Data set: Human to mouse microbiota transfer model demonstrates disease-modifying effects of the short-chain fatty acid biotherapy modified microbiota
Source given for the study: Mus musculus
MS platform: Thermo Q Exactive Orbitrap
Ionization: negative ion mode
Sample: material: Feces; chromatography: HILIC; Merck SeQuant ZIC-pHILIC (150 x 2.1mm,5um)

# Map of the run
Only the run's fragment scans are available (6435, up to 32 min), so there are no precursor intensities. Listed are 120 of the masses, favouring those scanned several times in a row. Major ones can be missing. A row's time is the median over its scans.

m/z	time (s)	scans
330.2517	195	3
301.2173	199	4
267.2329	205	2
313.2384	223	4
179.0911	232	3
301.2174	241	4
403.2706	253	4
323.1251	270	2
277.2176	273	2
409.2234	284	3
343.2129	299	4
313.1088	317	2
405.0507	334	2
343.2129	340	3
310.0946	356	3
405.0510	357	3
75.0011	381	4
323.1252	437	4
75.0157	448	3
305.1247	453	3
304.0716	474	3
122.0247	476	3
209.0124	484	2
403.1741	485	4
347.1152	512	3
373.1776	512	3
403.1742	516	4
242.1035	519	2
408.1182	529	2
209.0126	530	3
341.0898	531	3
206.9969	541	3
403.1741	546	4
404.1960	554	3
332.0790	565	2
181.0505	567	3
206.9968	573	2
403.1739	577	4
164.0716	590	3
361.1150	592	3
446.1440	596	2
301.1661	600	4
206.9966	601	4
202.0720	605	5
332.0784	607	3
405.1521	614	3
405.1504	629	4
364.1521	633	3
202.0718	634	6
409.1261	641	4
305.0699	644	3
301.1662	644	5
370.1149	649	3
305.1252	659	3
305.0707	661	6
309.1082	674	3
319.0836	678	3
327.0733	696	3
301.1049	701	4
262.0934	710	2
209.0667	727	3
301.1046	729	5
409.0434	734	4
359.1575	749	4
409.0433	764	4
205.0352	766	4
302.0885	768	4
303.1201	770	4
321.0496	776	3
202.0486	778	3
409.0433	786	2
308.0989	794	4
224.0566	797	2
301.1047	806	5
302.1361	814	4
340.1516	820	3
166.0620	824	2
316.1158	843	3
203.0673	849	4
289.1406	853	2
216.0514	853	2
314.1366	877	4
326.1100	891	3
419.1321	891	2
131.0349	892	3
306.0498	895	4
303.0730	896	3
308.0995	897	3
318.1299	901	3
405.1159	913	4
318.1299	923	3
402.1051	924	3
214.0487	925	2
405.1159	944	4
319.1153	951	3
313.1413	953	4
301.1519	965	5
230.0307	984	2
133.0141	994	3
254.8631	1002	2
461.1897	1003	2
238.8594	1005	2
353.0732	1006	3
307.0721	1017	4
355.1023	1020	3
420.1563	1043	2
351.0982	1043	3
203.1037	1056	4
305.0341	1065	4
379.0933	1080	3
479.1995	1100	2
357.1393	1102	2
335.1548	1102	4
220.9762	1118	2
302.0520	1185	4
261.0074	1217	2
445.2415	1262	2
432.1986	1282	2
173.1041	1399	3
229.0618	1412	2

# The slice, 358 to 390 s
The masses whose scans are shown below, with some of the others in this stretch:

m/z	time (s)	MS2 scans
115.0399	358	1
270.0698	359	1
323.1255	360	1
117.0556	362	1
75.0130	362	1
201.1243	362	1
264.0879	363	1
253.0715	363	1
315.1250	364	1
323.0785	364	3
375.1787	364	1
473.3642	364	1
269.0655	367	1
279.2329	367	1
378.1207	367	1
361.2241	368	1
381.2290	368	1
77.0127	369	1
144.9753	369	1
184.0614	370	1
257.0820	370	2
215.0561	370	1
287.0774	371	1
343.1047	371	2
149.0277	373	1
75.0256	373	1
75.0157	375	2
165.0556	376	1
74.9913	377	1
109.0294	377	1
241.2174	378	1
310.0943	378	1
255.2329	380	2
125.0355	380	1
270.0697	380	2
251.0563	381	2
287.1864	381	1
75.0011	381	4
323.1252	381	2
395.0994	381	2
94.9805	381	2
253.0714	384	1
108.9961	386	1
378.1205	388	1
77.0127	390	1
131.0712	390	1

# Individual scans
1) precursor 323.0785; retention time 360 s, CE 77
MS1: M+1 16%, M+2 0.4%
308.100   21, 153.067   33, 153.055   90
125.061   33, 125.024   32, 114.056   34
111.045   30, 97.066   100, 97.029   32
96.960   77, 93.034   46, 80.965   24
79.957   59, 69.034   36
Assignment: Small ions: 153.067 C7H9N2O2-, 153.055 C8H9O3-, 125.061 C7H9O2-, 125.024 C6H5O3-, 114.056 C5H8NO2-, 111.045 C6H7O2-, 97.066 C6H9O-, 97.029 C5H5O2-, 93.034 C6H5O-, 69.034 C4H5O-. Often a marker: 93.034 (phenolate); isomers are possible.

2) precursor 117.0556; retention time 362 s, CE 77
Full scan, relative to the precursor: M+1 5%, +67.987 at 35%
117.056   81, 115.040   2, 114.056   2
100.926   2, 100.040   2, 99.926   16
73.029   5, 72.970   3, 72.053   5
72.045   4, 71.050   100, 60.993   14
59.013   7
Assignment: Ion formula C5H9O3-; adduct and structure open.
Fragment ions:
59.013 C2H3O2- loss of C3H6O
60.993 CHO3- loss of C4H8
71.050 C4H7O- loss of CH2O2
73.029 C3H5O2- loss of C2H4O
117.056 precursor

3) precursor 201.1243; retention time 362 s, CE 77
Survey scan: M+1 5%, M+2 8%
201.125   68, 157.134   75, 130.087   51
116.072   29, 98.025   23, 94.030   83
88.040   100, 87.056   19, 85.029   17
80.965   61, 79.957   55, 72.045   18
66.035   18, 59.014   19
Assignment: Likely formula C9H18N2O3 ([M-H]-, ion C9H17N2O3-).
Fragment ions:
59.014 C2H3O2-
66.035 C4H4N-
72.045 C3H6NO-
85.029 C4H5O2-
87.056 C3H7N2O-
88.040 C3H6NO2-
94.030 C5H4NO-
98.025 C4H4NO2-
116.072 C5H10NO2- loss of C4H7NO
130.087 C6H12NO2- loss of C3H5NO
157.134 C8H17N2O- loss of CO2
201.125 precursor

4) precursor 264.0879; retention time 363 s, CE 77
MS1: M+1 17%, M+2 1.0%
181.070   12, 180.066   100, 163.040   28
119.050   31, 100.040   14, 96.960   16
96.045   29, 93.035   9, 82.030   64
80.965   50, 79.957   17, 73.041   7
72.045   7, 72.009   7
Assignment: Likely formula C13H15NO5 ([M-H]-, ion C13H14NO5-).
Fragment ions:
72.009 C2H2NO2-
72.045 C3H6NO-
82.030 C4H4NO-
93.035 C6H5O-
96.045 C5H6NO-
100.040 C4H6NO2-
119.050 C8H7O-
163.040 C9H7O3-
180.066 C9H10NO3- loss of C4H4O2
Structure candidates for C13H15NO5 [M-H]-, most likely first:
O=CCCC(=O)NC(Cc1ccc(O)cc1)C(=O)O (in silico): 0.12
none of these: 0.88

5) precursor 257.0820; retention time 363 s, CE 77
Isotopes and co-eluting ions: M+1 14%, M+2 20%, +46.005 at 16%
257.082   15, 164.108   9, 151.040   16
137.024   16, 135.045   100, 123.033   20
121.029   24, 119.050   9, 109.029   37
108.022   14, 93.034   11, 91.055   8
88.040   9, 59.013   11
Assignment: Ion formula C15H13O4-; adduct and structure open.
Fragment ions:
59.013 C2H3O2-
91.055 C7H7-
93.034 C6H5O-
108.022 C6H4O2-•
109.029 C6H5O2-
119.050 C8H7O-
121.029 C7H5O2-
135.045 C8H7O2-
137.024 C7H5O3-
151.040 C8H7O3-
257.082 precursor

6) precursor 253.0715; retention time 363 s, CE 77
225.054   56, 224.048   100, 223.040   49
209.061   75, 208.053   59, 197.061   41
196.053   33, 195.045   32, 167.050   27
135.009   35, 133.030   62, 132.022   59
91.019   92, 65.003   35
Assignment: Neutral losses: C6H10O5 to 91.019. The spectrum may be mixed.

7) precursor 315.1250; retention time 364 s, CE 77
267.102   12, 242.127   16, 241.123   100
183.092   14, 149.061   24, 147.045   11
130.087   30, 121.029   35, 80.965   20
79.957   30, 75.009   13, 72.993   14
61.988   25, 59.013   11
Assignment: Neutral losses: C2H2O3 to 241.123. Small ions: 75.009 C2H3O3-, 72.993 C2HO3-, 59.013 C2H3O2-. The spectrum may be mixed.

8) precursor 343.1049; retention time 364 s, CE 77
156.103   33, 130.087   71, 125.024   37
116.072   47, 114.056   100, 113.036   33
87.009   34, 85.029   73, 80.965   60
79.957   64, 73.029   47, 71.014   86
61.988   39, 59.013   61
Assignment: Ranked ion formulas (unconfirmed): C16H15N4O5-, score 0.48. Small ions: 156.103 C8H14NO2-, 130.087 C6H12NO2-, 125.024 C6H5O3-, 116.072 C5H10NO2-, 114.056 C5H8NO2-, 113.036 C4H5N2O2-, 87.009 C3H3O3-, 85.029 C4H5O2-, 73.029 C3H5O2-, 71.014 C3H3O2-, 59.013 C2H3O2-. The spectrum may be mixed.

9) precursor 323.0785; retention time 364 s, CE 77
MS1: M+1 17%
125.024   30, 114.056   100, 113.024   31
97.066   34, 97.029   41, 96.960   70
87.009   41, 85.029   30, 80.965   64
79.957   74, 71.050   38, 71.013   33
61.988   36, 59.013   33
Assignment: Small ions: 125.024 C6H5O3-, 114.056 C5H8NO2-, 113.024 C5H5O3-, 97.066 C6H9O-, 97.029 C5H5O2-, 87.009 C3H3O3-, 85.029 C4H5O2-, 71.050 C4H7O-, 71.013 C3H3O2-, 59.013 C2H3O2-. Often a marker: 113.024 (hexuronic acid or hexose fragment); isomers are possible.

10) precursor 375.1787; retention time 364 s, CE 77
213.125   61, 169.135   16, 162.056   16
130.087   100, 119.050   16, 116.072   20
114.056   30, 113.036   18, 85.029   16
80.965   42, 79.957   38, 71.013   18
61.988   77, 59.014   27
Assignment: Ranked ion formulas (unconfirmed): C17H31N2O3S2-, score 0.34; C17H23N6O4-, score 0.12. Neutral losses: C6H10O5 to 213.125. Small ions: 169.135 C9H17N2O-, 130.087 C6H12NO2-, 116.072 C5H10NO2-, 114.056 C5H8NO2-, 113.036 C4H5N2O2-, 85.029 C4H5O2-, 71.013 C3H3O2-, 59.014 C2H3O2-. The spectrum may be mixed.

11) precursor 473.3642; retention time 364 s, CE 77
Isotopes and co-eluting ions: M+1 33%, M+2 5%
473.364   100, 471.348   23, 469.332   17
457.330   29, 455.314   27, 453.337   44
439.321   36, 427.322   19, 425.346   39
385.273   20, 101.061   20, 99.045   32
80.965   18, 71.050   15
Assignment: Ion formula C30H49O4-; adduct and structure open.

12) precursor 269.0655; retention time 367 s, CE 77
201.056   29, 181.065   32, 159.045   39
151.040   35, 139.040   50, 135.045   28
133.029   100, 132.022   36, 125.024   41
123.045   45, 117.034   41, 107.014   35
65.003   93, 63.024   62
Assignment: Best ion formula, uncertain: C12H13O7-. The spectrum may be mixed.
Fragment ions:
63.024 C5H3-
65.003 C4HO-
117.034 C8H5O-
123.045 C7H7O2-
125.024 C6H5O3-
133.029 C8H5O2-
135.045 C8H7O2-
139.040 C7H7O3-
151.040 C8H7O3-
159.045 C10H7O2-

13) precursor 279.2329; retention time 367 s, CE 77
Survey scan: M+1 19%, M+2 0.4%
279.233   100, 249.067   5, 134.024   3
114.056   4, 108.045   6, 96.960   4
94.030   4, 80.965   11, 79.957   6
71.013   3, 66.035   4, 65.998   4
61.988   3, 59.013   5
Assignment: Ion formula C18H31O2-; adduct and structure open.

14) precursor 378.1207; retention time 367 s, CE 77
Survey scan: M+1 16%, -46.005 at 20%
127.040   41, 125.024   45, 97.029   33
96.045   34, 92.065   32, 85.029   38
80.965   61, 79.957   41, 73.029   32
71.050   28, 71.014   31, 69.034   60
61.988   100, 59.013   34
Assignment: Small ions: 127.040 C6H7O3-, 125.024 C6H5O3-, 97.029 C5H5O2-, 96.045 C5H6NO-, 85.029 C4H5O2-, 73.029 C3H5O2-, 71.050 C4H7O-, 71.014 C3H3O2-, 69.034 C4H5O-, 59.013 C2H3O2-.

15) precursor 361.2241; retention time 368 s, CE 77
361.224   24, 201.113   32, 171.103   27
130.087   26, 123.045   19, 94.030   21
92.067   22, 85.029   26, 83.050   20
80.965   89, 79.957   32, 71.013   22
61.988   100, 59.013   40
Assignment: Small ions: 171.103 C9H15O3-, 130.087 C6H12NO2-, 123.045 C7H7O2-, 94.030 C5H4NO-, 85.029 C4H5O2-, 83.050 C5H7O-, 71.013 C3H3O2-, 59.013 C2H3O2-. The spectrum may be mixed.

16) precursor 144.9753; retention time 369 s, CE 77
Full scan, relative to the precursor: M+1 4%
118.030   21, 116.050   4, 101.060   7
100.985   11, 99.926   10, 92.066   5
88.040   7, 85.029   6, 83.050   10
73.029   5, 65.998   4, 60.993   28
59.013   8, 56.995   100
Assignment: Neutral losses: CO2 to 100.985.

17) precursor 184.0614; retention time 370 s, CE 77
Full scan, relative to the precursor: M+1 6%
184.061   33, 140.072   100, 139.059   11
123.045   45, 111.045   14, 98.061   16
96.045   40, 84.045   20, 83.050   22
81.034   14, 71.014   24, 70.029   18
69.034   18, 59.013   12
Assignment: Likely formula C8H11NO4 ([M-H]-, ion C8H10NO4-).
Fragment ions:
59.013 C2H3O2-
69.034 C4H5O-
70.029 C3H4NO-
71.014 C3H3O2-
81.034 C5H5O-
83.050 C5H7O-
84.045 C4H6NO-
96.045 C5H6NO- loss of C3H4O3
98.061 C5H8NO- loss of C3H2O3
111.045 C6H7O2- loss of C2H3NO2
123.045 C7H7O2- loss of CH3NO2
140.072 C7H10NO2- loss of CO2
184.061 precursor

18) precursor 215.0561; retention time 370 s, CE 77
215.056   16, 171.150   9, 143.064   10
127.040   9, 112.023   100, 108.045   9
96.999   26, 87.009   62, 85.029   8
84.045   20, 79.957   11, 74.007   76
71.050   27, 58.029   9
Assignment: Likely formula C9H12O6 ([M-H]-, ion C9H11O6-). Much of the strong signal is not assigned to this ion. The spectrum may be mixed.

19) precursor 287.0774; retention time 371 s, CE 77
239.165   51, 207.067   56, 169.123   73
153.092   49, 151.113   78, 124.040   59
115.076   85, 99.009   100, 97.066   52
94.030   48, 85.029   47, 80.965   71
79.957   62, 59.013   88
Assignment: Best ion formula, uncertain: C12H15O8-. The spectrum may be mixed.
Fragment ions:
59.013 C2H3O2-
85.029 C4H5O2-
97.066 C6H9O-
99.009 C4H3O3-
115.076 C6H11O2-
153.092 C9H13O2-
207.067 C11H11O4- loss of CH4O4

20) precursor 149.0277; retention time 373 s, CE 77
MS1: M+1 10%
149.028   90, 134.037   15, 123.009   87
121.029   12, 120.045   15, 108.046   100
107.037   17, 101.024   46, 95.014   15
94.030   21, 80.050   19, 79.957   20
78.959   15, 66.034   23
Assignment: Likely formula C5H10O3S ([M-H]-, ion C5H9O3S-). Much of the strong signal is not assigned to this ion.

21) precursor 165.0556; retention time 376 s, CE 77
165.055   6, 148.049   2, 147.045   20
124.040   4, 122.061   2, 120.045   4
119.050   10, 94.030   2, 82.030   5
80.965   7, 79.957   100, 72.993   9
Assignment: Ion formula C9H9O3-; adduct and structure open. Much of the strong signal is not assigned to this ion.

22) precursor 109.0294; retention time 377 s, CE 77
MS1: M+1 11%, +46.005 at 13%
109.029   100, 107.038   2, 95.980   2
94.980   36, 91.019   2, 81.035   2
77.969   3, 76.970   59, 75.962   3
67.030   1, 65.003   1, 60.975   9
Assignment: Likely formula C6H6O2 ([M-H]-, ion C6H5O2-).

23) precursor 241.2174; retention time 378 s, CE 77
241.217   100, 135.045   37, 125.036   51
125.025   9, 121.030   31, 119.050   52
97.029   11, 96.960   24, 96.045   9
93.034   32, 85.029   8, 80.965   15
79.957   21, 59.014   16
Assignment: Likely formula C15H30O2 ([M-H]-, ion C15H29O2-). The spectrum may be mixed.

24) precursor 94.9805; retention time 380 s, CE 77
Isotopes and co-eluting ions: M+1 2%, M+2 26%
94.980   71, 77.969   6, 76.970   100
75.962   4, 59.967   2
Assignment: Likely inorganic or metal-containing ion. This scan alone may not settle the call.

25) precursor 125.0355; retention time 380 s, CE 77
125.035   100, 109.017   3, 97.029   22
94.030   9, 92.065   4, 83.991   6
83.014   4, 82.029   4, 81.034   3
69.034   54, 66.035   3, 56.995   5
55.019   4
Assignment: Ion formula C5H5N2O2-; adduct and structure open.
Fragment ions:
55.019 C3H3O- loss of C2H2N2O
66.035 C4H4N- loss of CHNO2
69.034 C4H5O- loss of CN2O
82.029 C4H4NO- loss of HNCO
83.014 C4H3O2- loss of CH2N2
125.035 precursor

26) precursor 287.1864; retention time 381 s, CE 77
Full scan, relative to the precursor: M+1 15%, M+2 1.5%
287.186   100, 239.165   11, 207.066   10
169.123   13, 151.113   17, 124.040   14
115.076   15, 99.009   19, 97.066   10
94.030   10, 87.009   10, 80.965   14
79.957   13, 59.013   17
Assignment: Best ion formula, uncertain: C15H27O5-.
Fragment ions:
59.013 C2H3O2-
87.009 C3H3O3-
97.066 C6H9O-
99.009 C4H3O3-
115.076 C6H11O2-
151.113 C10H15O-
169.123 C10H17O2-
239.165 C14H23O3- loss of CH4O2
287.186 precursor

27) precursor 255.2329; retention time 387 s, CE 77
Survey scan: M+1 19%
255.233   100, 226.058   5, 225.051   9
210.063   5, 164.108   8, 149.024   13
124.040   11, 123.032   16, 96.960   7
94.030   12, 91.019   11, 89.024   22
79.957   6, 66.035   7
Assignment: Best ion formula, uncertain: C16H31O2-.

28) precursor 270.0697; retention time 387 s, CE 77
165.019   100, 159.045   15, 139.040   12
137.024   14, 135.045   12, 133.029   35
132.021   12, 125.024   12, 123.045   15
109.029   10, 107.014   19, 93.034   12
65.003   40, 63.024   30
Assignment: Small ions: 63.024 C5H3-. The spectrum may be mixed.

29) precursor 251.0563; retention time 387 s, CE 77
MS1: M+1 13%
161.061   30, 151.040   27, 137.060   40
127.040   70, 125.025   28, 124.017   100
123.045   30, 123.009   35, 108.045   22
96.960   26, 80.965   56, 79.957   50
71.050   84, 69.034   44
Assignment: Likely formula C12H12O6 ([M-H]-, ion C12H11O6-).
Fragment ions:
69.034 C4H5O-
71.050 C4H7O-
123.045 C7H7O2-
124.017 C6H4O3-•
127.040 C6H7O3-
137.060 C8H9O2-
151.040 C8H7O3-
161.061 C10H9O2- loss of C2H2O4

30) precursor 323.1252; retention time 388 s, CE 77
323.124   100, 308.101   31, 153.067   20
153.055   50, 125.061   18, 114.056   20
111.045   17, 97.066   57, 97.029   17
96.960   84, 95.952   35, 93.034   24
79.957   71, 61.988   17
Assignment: Small ions: 153.067 C7H9N2O2-, 153.055 C8H9O3-, 125.061 C7H9O2-, 114.056 C5H8NO2-, 111.045 C6H7O2-, 97.066 C6H9O-, 97.029 C5H5O2-, 93.034 C6H5O-. Often a marker: 93.034 (phenolate); isomers are possible. The spectrum may be mixed.

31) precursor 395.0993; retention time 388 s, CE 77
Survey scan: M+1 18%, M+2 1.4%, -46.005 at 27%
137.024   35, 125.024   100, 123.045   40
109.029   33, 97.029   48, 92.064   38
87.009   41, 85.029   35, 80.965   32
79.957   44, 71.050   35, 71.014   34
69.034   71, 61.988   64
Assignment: Ranked ion formulas (unconfirmed): C19H15N4O6-, score 0.50. If C19H15N4O6-: peaks explained: 137.024 C7H5O3-, 125.024 C6H5O3-, 123.045 C7H7O2-, 109.029 C6H5O2-, 97.029 C5H5O2-, 87.009 C3H3O3-, 85.029 C4H5O2-, 71.050 C4H7O-, 71.014 C3H3O2-, 69.034 C4H5O-.

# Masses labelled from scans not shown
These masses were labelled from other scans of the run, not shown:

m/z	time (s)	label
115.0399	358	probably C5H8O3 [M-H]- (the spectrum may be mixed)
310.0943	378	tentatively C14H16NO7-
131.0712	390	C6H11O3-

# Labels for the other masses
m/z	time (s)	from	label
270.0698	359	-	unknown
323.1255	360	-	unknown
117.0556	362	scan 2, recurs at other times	C5H9O3- (perhaps background, or a peak's tail)
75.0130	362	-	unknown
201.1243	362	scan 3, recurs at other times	probably C9H18N2O3 [M-H]- (perhaps background, or a peak's tail)
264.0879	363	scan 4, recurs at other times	probably C13H15NO5 [M-H]- (perhaps background, or a peak's tail)
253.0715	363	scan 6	unknown
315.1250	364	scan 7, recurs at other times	unknown (perhaps background, or a peak's tail)
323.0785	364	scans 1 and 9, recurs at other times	unknown (perhaps background, or a peak's tail)
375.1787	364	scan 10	unknown
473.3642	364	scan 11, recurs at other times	probably C30H49O4- (perhaps background, or a peak's tail)
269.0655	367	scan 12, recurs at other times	tentatively C12H13O7- (the spectrum may be mixed) (perhaps background, or a peak's tail)
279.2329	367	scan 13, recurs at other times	probably C18H31O2- (perhaps background, or a peak's tail)
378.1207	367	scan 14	unknown
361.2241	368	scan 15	unknown
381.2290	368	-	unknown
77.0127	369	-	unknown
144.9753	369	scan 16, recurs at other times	unknown (perhaps background, or a peak's tail)
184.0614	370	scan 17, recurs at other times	probably C8H11NO4 [M-H]- (perhaps background, or a peak's tail)
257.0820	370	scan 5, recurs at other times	C15H13O4- (perhaps background, or a peak's tail)
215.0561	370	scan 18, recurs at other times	probably C9H12O6 [M-H]- (the spectrum may be mixed) (perhaps background, or a peak's tail)
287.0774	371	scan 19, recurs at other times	tentatively C12H15O8- (the spectrum may be mixed) (perhaps background, or a peak's tail)
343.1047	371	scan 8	unknown
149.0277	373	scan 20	probably C5H10O3S [M-H]- (the spectrum may be mixed)
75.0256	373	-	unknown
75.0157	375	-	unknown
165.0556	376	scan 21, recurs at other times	probably C9H9O3- (the spectrum may be mixed) (perhaps background, or a peak's tail)
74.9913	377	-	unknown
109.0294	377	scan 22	probably C6H6O2 [M-H]-
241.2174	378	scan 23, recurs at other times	probably C15H30O2 [M-H]- (the spectrum may be mixed) (perhaps background, or a peak's tail)
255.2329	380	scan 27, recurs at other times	tentatively C16H31O2- (perhaps background, or a peak's tail)
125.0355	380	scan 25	C5H5N2O2-
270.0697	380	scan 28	unknown
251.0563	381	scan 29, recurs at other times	probably C12H12O6 [M-H]- (perhaps background, or a peak's tail)
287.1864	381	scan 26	tentatively C15H27O5-
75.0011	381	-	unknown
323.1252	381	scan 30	unknown
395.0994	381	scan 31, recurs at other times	unknown (perhaps background, or a peak's tail)
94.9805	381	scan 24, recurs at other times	probably an inorganic or metal-containing ion (perhaps background, or a peak's tail)
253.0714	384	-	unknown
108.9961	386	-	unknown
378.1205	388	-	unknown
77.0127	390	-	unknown